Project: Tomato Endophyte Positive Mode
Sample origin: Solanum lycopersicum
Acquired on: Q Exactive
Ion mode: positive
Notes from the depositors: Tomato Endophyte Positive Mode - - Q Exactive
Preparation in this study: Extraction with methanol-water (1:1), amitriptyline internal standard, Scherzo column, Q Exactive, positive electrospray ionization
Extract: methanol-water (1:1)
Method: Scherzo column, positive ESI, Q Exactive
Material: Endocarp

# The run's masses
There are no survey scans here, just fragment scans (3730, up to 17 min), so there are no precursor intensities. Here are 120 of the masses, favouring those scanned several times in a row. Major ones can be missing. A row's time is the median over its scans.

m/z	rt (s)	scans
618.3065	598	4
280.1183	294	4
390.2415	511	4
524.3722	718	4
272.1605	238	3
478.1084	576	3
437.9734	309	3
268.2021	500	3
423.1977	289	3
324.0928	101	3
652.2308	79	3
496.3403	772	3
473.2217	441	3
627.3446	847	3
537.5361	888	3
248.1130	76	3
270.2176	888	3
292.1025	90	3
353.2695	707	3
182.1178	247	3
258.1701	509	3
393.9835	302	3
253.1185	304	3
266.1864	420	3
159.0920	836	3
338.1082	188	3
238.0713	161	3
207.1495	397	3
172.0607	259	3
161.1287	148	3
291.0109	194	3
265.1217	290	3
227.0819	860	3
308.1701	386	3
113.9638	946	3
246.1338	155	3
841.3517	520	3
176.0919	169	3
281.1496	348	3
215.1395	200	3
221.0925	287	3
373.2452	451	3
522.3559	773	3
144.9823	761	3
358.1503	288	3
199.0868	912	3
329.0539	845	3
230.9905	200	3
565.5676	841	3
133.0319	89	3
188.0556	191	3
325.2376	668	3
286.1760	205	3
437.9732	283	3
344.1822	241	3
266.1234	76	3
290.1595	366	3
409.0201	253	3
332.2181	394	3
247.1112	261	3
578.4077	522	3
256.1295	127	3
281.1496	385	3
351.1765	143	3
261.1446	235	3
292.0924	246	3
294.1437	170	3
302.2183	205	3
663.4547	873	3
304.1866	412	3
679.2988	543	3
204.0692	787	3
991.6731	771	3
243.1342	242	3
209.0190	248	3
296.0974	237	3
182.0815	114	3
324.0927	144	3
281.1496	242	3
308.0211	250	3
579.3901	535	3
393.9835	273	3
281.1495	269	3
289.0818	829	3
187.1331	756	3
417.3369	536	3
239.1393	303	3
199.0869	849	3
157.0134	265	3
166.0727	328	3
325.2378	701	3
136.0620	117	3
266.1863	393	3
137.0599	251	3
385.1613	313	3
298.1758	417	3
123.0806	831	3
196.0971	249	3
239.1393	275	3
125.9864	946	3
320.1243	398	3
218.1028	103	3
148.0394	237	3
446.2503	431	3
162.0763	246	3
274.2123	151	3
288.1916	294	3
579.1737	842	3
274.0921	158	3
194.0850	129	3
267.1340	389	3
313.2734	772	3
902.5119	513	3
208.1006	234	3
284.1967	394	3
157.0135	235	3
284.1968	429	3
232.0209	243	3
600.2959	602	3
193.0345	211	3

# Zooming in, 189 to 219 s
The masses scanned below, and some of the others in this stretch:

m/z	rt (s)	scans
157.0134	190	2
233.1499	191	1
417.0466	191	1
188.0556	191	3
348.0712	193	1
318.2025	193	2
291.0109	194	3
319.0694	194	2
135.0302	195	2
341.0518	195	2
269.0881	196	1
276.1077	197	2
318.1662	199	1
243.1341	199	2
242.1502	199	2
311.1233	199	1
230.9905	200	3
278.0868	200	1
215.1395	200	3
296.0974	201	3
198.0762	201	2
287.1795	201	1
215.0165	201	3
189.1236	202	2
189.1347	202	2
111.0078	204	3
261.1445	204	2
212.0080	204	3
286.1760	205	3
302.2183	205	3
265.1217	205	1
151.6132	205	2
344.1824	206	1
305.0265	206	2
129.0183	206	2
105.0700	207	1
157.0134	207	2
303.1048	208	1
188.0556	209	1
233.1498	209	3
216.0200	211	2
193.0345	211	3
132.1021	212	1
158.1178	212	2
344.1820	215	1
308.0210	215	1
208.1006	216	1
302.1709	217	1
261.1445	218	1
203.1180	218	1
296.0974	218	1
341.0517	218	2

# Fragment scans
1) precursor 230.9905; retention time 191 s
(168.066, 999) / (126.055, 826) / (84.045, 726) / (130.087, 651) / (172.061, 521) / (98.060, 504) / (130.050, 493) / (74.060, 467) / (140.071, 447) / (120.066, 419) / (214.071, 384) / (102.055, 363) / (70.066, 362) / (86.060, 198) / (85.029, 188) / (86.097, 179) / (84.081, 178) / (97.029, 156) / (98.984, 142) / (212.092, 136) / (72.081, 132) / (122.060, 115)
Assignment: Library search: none. No confident formula.

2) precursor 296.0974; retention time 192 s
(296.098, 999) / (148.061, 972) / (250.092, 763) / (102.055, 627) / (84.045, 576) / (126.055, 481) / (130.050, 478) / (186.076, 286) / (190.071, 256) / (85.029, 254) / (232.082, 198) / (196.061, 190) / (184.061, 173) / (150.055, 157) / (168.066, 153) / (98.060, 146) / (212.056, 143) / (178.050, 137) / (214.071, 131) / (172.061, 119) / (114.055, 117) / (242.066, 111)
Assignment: Peaks explained: 250.092 C9H16NO7+, 148.061 C5H10NO4+, 130.050 C5H8NO3+, 126.055 C6H8NO2+, 102.055 C4H8NO2+, 84.045 C4H6NO+. Ion C10H18NO9+, likely [M+H]+ of C10H17NO9; structure open.
Structure candidates for C10H17NO9 [M+H]+, most likely first:
O=C(O)CCC(NCC(O)C(O)C(O)C(=O)O)C(=O)O (in silico) 0.17
other 0.83

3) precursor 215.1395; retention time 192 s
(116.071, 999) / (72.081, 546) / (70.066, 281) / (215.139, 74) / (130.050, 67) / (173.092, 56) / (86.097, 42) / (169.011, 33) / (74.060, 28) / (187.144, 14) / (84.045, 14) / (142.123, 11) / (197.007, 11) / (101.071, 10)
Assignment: Fragments: 116.071 C5H10NO2+, 72.081 C4H10N+, 70.066 C4H8N+. Likely Valylproline, CC(C)C(N)C(=O)N1CCCC1C(=O)O or a close isomer (C10H18N2O3, [M+H]+). Class: Carboxylic acids and derivatives.

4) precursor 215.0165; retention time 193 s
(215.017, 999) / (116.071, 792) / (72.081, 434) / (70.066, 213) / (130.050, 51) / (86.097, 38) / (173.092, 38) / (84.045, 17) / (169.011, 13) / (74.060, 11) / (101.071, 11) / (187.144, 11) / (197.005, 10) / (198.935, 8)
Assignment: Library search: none. No confident formula.

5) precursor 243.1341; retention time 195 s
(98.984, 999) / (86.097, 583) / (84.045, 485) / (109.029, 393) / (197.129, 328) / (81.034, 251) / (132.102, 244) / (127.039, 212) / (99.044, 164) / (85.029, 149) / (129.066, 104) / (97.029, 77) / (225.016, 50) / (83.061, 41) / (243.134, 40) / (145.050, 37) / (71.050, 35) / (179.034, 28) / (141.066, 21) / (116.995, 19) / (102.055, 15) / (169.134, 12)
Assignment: Ion C11H19N2O4+, likely [M+H]+ of C11H18N2O4; structure open. This scan alone may not settle the call.
Structure candidates for C11H18N2O4 [M+H]+, most likely first:
3-(5-butan-2-yl-3,6-dioxopiperazin-2-yl)propanoic acid, CCC(C)C1NC(=O)C(CCC(=O)O)NC1=O 0.06
PyroglutamylIsoleucine, CCC(C)C(NC(=O)C1CCC(=O)N1)C(=O)O 0.05
Pyroglutamylleucine, CC(C)CC(NC(=O)C1CCC(=O)N1)C(=O)O 0.04
other 0.85

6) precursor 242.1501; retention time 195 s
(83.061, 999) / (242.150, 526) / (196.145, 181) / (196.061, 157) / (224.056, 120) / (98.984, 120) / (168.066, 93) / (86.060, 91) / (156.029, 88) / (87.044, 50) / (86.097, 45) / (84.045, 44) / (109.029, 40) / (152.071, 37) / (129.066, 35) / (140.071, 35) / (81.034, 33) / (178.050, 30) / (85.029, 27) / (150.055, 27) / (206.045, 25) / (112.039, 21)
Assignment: Fragment formulas: 196.145 C10H18N3O+, 168.066 C8H10NO3+, 83.061 C4H7N2+. Ion C11H20N3O3+, likely [M+H]+ of C11H19N3O3; structure open. Class: Carboxylic acids and derivatives.
Structure candidates for C11H19N3O3 [M+H]+, most likely first:
CCC(C)C(NC(=O)C1CCC(N)=N1)C(=O)O (in silico) 0.10
CC(C)CC(NC(=O)C1CCC(N)=N1)C(=O)O (in silico) 0.09
other 0.81

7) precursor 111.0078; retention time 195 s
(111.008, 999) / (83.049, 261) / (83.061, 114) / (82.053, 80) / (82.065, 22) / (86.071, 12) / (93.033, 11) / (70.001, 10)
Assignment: Ion formula probably C5H3O3+. This ion alone may not settle the call.

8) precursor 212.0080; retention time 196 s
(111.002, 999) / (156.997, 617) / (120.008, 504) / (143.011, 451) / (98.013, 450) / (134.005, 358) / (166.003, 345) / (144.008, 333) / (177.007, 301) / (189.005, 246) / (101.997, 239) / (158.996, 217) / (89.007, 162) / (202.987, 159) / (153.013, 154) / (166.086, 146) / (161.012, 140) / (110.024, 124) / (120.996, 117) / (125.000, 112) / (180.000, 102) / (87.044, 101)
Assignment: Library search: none. No confident formula. Precursor loses CH2O2 to 166.003.

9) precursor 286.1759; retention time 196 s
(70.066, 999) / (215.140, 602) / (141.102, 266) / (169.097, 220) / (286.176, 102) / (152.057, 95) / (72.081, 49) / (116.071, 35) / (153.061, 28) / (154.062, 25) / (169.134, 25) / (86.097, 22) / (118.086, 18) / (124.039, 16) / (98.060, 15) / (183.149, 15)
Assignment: Assigned product ions: 215.140 C10H19N2O3+, 169.097 C8H13N2O2+, 141.102 C7H13N2O+, 70.066 C4H8N+. Tentatively Ala-Pro-Val, CC(N)C(=O)N1CCCC1C(=O)NC(C(=O)O)C(C)C or a related isomer (C13H23N3O4, [M+H]+). Class: Carboxylic acids and derivatives.

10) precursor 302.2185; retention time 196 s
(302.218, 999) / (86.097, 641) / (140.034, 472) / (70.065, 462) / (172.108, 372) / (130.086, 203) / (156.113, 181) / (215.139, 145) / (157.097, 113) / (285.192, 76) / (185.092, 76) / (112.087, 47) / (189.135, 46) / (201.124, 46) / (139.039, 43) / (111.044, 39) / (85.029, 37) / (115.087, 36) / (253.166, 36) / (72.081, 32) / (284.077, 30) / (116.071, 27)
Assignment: Fragment formulas: 140.034 C6H6NO3+, 86.097 C5H12N+, 70.065 C4H8N+. Ion C13H28N5O3+, likely [M+H]+ of C13H27N5O3; structure open. Class: Carboxylic acids and derivatives.

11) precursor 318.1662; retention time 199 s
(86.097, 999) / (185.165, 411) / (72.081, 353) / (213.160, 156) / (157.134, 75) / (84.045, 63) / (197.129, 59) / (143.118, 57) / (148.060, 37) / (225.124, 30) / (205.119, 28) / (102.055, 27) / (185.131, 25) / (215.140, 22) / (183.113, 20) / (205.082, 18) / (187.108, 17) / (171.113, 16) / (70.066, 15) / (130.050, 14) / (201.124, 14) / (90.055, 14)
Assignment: Fragment formulas: 213.160 C11H21N2O2+, 185.165 C10H21N2O+, 86.097 C5H12N+, 72.081 C4H10N+. Ion C13H24N3O6+, likely [M+H]+ of C13H23N3O6; structure open.

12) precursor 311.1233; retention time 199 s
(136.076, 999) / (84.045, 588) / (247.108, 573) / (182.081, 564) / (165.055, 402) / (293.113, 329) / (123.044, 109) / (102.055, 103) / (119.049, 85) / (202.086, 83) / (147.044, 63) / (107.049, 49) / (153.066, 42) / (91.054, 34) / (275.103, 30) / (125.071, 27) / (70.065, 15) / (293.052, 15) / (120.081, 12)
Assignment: Marker ions: 136.076 tyrosine immonium. [M+H]+ of alpha-Glutamyl-Tyrosine (C14H18N2O6); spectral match. NC(CCC(=O)O)C(O)=NC(Cc1ccc(O)cc1)C(=O)O

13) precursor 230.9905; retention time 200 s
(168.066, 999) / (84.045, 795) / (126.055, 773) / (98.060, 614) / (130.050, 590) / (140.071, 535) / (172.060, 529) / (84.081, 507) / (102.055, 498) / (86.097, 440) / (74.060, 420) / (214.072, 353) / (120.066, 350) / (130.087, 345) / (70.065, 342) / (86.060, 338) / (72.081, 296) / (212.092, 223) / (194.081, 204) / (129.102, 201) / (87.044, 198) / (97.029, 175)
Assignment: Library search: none. No confident formula.

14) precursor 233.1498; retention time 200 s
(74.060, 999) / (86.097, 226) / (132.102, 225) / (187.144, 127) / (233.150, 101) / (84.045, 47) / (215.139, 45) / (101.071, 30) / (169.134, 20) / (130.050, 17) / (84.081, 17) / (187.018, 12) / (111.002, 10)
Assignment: Fragments: 86.097 C5H12N+, 74.060 C3H8NO+. Ion C10H21N2O4+, likely [M+H]+ of C10H20N2O4; structure open. Class: Carboxylic acids and derivatives.

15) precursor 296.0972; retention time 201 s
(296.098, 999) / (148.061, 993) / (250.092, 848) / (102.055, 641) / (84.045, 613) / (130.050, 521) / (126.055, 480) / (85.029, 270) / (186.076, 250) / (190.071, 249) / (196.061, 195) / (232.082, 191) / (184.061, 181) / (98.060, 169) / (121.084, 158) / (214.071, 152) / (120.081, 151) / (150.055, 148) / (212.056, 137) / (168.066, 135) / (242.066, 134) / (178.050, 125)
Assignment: Peaks explained: 250.092 C9H16NO7+, 148.061 C5H10NO4+, 102.055 C4H8NO2+. Ion C10H18NO9+, likely [M+H]+ of C10H17NO9; structure open.
Structure candidates for C10H17NO9 [M+H]+, most likely first:
O=C(O)CCC(NCC(O)C(O)C(O)C(=O)O)C(=O)O (in silico) 0.17
other 0.83

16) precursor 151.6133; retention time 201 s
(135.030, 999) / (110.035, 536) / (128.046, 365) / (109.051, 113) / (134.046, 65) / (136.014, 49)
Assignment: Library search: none. No confident formula.

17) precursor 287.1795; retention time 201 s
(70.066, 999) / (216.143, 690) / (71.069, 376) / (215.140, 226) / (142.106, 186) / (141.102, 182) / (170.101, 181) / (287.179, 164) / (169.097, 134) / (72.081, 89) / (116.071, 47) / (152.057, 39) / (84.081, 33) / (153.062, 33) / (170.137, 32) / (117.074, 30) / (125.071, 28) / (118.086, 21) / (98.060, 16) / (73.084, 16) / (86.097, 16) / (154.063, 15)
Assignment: Tentatively Ala-Pro-Val, CC(N)C(=O)N1CCCC1C(=O)NC(C(=O)O)C(C)C or a related isomer (C13H23N3O4, [M+H]+). The selected precursor is its M+1 isotope peak.

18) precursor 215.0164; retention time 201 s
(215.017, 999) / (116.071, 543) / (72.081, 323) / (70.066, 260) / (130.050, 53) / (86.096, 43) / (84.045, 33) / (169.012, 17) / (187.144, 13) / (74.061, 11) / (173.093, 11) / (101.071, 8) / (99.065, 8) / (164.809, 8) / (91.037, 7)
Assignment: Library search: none. No confident formula.

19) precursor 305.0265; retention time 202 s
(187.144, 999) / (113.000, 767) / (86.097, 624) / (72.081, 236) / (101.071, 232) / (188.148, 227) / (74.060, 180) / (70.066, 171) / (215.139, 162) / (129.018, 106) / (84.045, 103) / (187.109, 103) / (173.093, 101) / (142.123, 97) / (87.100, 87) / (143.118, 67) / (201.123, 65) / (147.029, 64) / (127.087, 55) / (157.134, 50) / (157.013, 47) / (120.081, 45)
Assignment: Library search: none. No confident formula. Fragments with one fitting formula: 101.071 C4H9N2O+, 86.097 C5H12N+, 74.060 C3H8NO+, 72.081 C4H10N+, 70.066 C4H8N+. Often a marker: 86.097 (leucine or isoleucine immonium), 70.066 (proline immonium); isomers are possible.

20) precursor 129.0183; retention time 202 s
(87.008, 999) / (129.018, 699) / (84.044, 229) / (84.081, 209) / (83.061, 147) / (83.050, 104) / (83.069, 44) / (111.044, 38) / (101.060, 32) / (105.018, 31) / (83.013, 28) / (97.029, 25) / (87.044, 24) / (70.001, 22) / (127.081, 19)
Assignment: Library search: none. No confident formula. Precursor loses C2H2O to 87.008. Fragments with one fitting formula: 87.008 C3H3O3+.

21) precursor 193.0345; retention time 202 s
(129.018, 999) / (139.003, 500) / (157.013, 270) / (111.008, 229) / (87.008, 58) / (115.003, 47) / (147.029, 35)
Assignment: Assigned product ions: 157.013 C6H5O5+, 129.018 C5H5O4+. Putatively Citric acid (C6H8O7, [M+H]+): O=C(O)CC(O)(CC(=O)O)C(=O)O

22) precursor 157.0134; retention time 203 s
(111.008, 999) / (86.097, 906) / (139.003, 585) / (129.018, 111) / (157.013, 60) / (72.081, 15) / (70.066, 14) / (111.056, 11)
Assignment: Appears at about the same time as scan 21, and together they fit one molecule, C6H8O7, as [M+H]+ there and [M+H-2H2O]+ here. Going by this scan only: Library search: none. No confident formula. Precursor loses H2O to 139.003, CO to 129.018, CH2O2 to 111.008. Fragments with one fitting formula: 111.008 C5H3O3+.

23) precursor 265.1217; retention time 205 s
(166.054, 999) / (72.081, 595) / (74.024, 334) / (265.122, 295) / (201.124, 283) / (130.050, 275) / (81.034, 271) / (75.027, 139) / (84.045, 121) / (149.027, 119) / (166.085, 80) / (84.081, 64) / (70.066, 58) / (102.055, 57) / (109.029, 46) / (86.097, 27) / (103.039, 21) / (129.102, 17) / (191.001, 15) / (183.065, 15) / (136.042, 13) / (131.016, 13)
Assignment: Assigned product ions: 201.124 C9H17N2O3+, 166.054 C5H12NO3S+, 130.050 C5H8NO3+, 81.034 C5H5O+, 74.024 C2H4NO2+, 72.081 C4H10N+. Tentatively CC(C)C(N)C(=O)NC(CC[S+](C)[O-])C(=O)O or a related isomer (C10H20N2O4S, [M+H]+). Class: Carboxylic acids and derivatives.

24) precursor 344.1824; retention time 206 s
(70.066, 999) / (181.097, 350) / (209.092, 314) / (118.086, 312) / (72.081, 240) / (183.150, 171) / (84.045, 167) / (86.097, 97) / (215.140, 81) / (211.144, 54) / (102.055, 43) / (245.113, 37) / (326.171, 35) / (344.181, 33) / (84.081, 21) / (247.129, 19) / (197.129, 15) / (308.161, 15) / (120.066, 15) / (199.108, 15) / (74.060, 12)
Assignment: Assigned ions: 209.092 C10H13N2O3+, 181.097 C9H13N2O2+, 70.066 C4H8N+. Ion C15H26N3O6+, likely [M+H]+ of C15H25N3O6; structure open.
Structure candidates for C15H25N3O6 [M+H]+, most likely first:
Glu-Pro-Val, CC(C)C(NC(=O)C1CCCN1C(=O)C(N)CCC(=O)O)C(=O)O 0.25
Glu-Val-Pro, CC(C)C(NC(=O)C(N)CCC(=O)O)C(=O)N1CCCC1C(=O)O 0.12
other 0.63

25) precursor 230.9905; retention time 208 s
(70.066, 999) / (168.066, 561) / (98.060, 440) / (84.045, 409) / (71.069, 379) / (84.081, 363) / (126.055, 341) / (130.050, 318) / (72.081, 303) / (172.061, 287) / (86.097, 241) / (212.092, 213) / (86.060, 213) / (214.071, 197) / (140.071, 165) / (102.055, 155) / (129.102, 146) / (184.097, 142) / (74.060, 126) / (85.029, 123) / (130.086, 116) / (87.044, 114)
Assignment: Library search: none. No confident formula.

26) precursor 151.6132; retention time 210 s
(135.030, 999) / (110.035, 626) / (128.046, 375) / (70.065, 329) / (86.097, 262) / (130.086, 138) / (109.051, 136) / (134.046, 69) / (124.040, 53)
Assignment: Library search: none. No confident formula.

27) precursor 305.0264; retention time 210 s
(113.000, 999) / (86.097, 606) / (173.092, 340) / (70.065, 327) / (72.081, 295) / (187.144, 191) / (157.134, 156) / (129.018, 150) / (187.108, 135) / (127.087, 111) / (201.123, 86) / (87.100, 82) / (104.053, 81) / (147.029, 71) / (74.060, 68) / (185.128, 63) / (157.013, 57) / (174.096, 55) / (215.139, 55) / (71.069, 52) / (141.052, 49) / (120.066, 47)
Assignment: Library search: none. No confident formula. Fragments with one fitting formula: 147.029 C5H7O5+, 86.097 C5H12N+, 74.060 C3H8NO+, 72.081 C4H10N+, 70.065 C4H8N+. Often a marker: 86.097 (leucine or isoleucine immonium), 70.065 (proline immonium); isomers are possible.

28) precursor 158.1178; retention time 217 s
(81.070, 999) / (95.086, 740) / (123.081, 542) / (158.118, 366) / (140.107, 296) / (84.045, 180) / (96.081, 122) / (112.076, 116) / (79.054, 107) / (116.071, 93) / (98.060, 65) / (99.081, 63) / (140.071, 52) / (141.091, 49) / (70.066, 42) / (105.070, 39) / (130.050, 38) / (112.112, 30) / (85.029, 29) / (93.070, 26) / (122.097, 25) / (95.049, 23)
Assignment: Assigned ions: 140.107 C8H14NO+, 123.081 C8H11O+, 95.086 C7H11+, 81.070 C6H9+. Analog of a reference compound (NCC1(CC(=O)O)CC2CCCC21); mass difference -26.0157, -C2H2. (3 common, 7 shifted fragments) So [M+H]+ of C8H15NO2. The formula is firmer than the structure.

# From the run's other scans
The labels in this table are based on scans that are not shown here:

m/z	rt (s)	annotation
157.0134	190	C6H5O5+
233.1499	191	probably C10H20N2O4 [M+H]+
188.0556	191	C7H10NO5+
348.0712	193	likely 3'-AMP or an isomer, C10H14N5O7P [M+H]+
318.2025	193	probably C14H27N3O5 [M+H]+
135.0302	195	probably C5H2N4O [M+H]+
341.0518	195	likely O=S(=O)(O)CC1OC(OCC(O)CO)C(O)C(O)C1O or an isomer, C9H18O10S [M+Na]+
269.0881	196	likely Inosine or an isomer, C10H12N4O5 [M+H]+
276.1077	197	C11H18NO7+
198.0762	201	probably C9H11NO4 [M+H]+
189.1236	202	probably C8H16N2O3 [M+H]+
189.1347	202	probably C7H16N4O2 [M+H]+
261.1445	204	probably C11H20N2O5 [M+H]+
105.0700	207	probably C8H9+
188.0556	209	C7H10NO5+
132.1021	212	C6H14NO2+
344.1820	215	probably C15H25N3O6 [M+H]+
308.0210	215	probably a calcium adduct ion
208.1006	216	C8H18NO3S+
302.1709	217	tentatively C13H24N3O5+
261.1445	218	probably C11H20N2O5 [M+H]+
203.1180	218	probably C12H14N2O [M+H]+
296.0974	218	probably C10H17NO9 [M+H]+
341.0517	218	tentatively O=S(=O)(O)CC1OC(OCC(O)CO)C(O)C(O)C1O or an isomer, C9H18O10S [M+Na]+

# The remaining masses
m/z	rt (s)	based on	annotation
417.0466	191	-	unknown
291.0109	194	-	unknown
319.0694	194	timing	probably [M+H]+ of the molecule that gives 341.0518 (likely O=S(=O)(O)CC1OC(OCC(O)CO)C(O)C(O)C1O or an isomer)
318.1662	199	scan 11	probably C13H23N3O6 [M+H]+
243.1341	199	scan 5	probably C11H18N2O4 [M+H]+
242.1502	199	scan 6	probably C11H19N3O3 [M+H]+
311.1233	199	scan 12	putatively alpha-Glutamyl-Tyrosine, C14H18N2O6 [M+H]+
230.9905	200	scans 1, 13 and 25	unknown
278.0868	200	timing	probably [M+H-H2O]+ of the molecule that gives 296.0974 (C10H17NO9)
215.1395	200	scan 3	likely Valylproline or an isomer, C10H18N2O3 [M+H]+
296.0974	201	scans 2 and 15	probably C10H17NO9 [M+H]+
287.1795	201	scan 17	perhaps an isotope peak of C13H24N3O4+
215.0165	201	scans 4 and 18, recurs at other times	unknown (perhaps background, or a peak's tail)
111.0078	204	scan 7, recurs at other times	tentatively C5H3O3+ (perhaps background, or a peak's tail)
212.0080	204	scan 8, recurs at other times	unknown (perhaps background, or a peak's tail)
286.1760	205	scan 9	tentatively Ala-Pro-Val or an isomer, C13H23N3O4 [M+H]+
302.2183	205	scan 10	probably C13H27N5O3 [M+H]+
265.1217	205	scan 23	tentatively CC(C)C(N)C(=O)NC(CC[S+](C)[O-])C(=O)O or an isomer, C10H20N2O4S [M+H]+
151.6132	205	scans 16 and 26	unknown
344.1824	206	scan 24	probably C15H25N3O6 [M+H]+
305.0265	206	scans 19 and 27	unknown
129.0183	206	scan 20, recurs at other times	unknown (perhaps background, or a peak's tail)
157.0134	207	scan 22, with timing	probably [M+H-2H2O]+ of the molecule that gives 193.0345 (putatively Citric acid)
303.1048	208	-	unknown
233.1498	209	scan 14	probably C10H20N2O4 [M+H]+
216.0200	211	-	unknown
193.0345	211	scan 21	putatively Citric acid, C6H8O7 [M+H]+
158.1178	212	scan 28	probably C8H15NO2 [M+H]+

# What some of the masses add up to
- At 195 s, 2 masses probably come from one molecule, likely O=S(=O)(O)CC1OC(OCC(O)CO)C(O)C(O)C1O or an isomer (C9H18O10S): 341.0518 [M+Na]+ and 319.0694 [M+H]+.
- At 201 s, 2 masses probably come from one molecule, C10H17NO9: 296.0974 [M+H]+ and 278.0868 [M+H-H2O]+.
- At 211 s, 2 masses probably come from one molecule, putatively Citric acid (C6H8O7): 193.0345 [M+H]+ and 157.0134 [M+H-2H2O]+.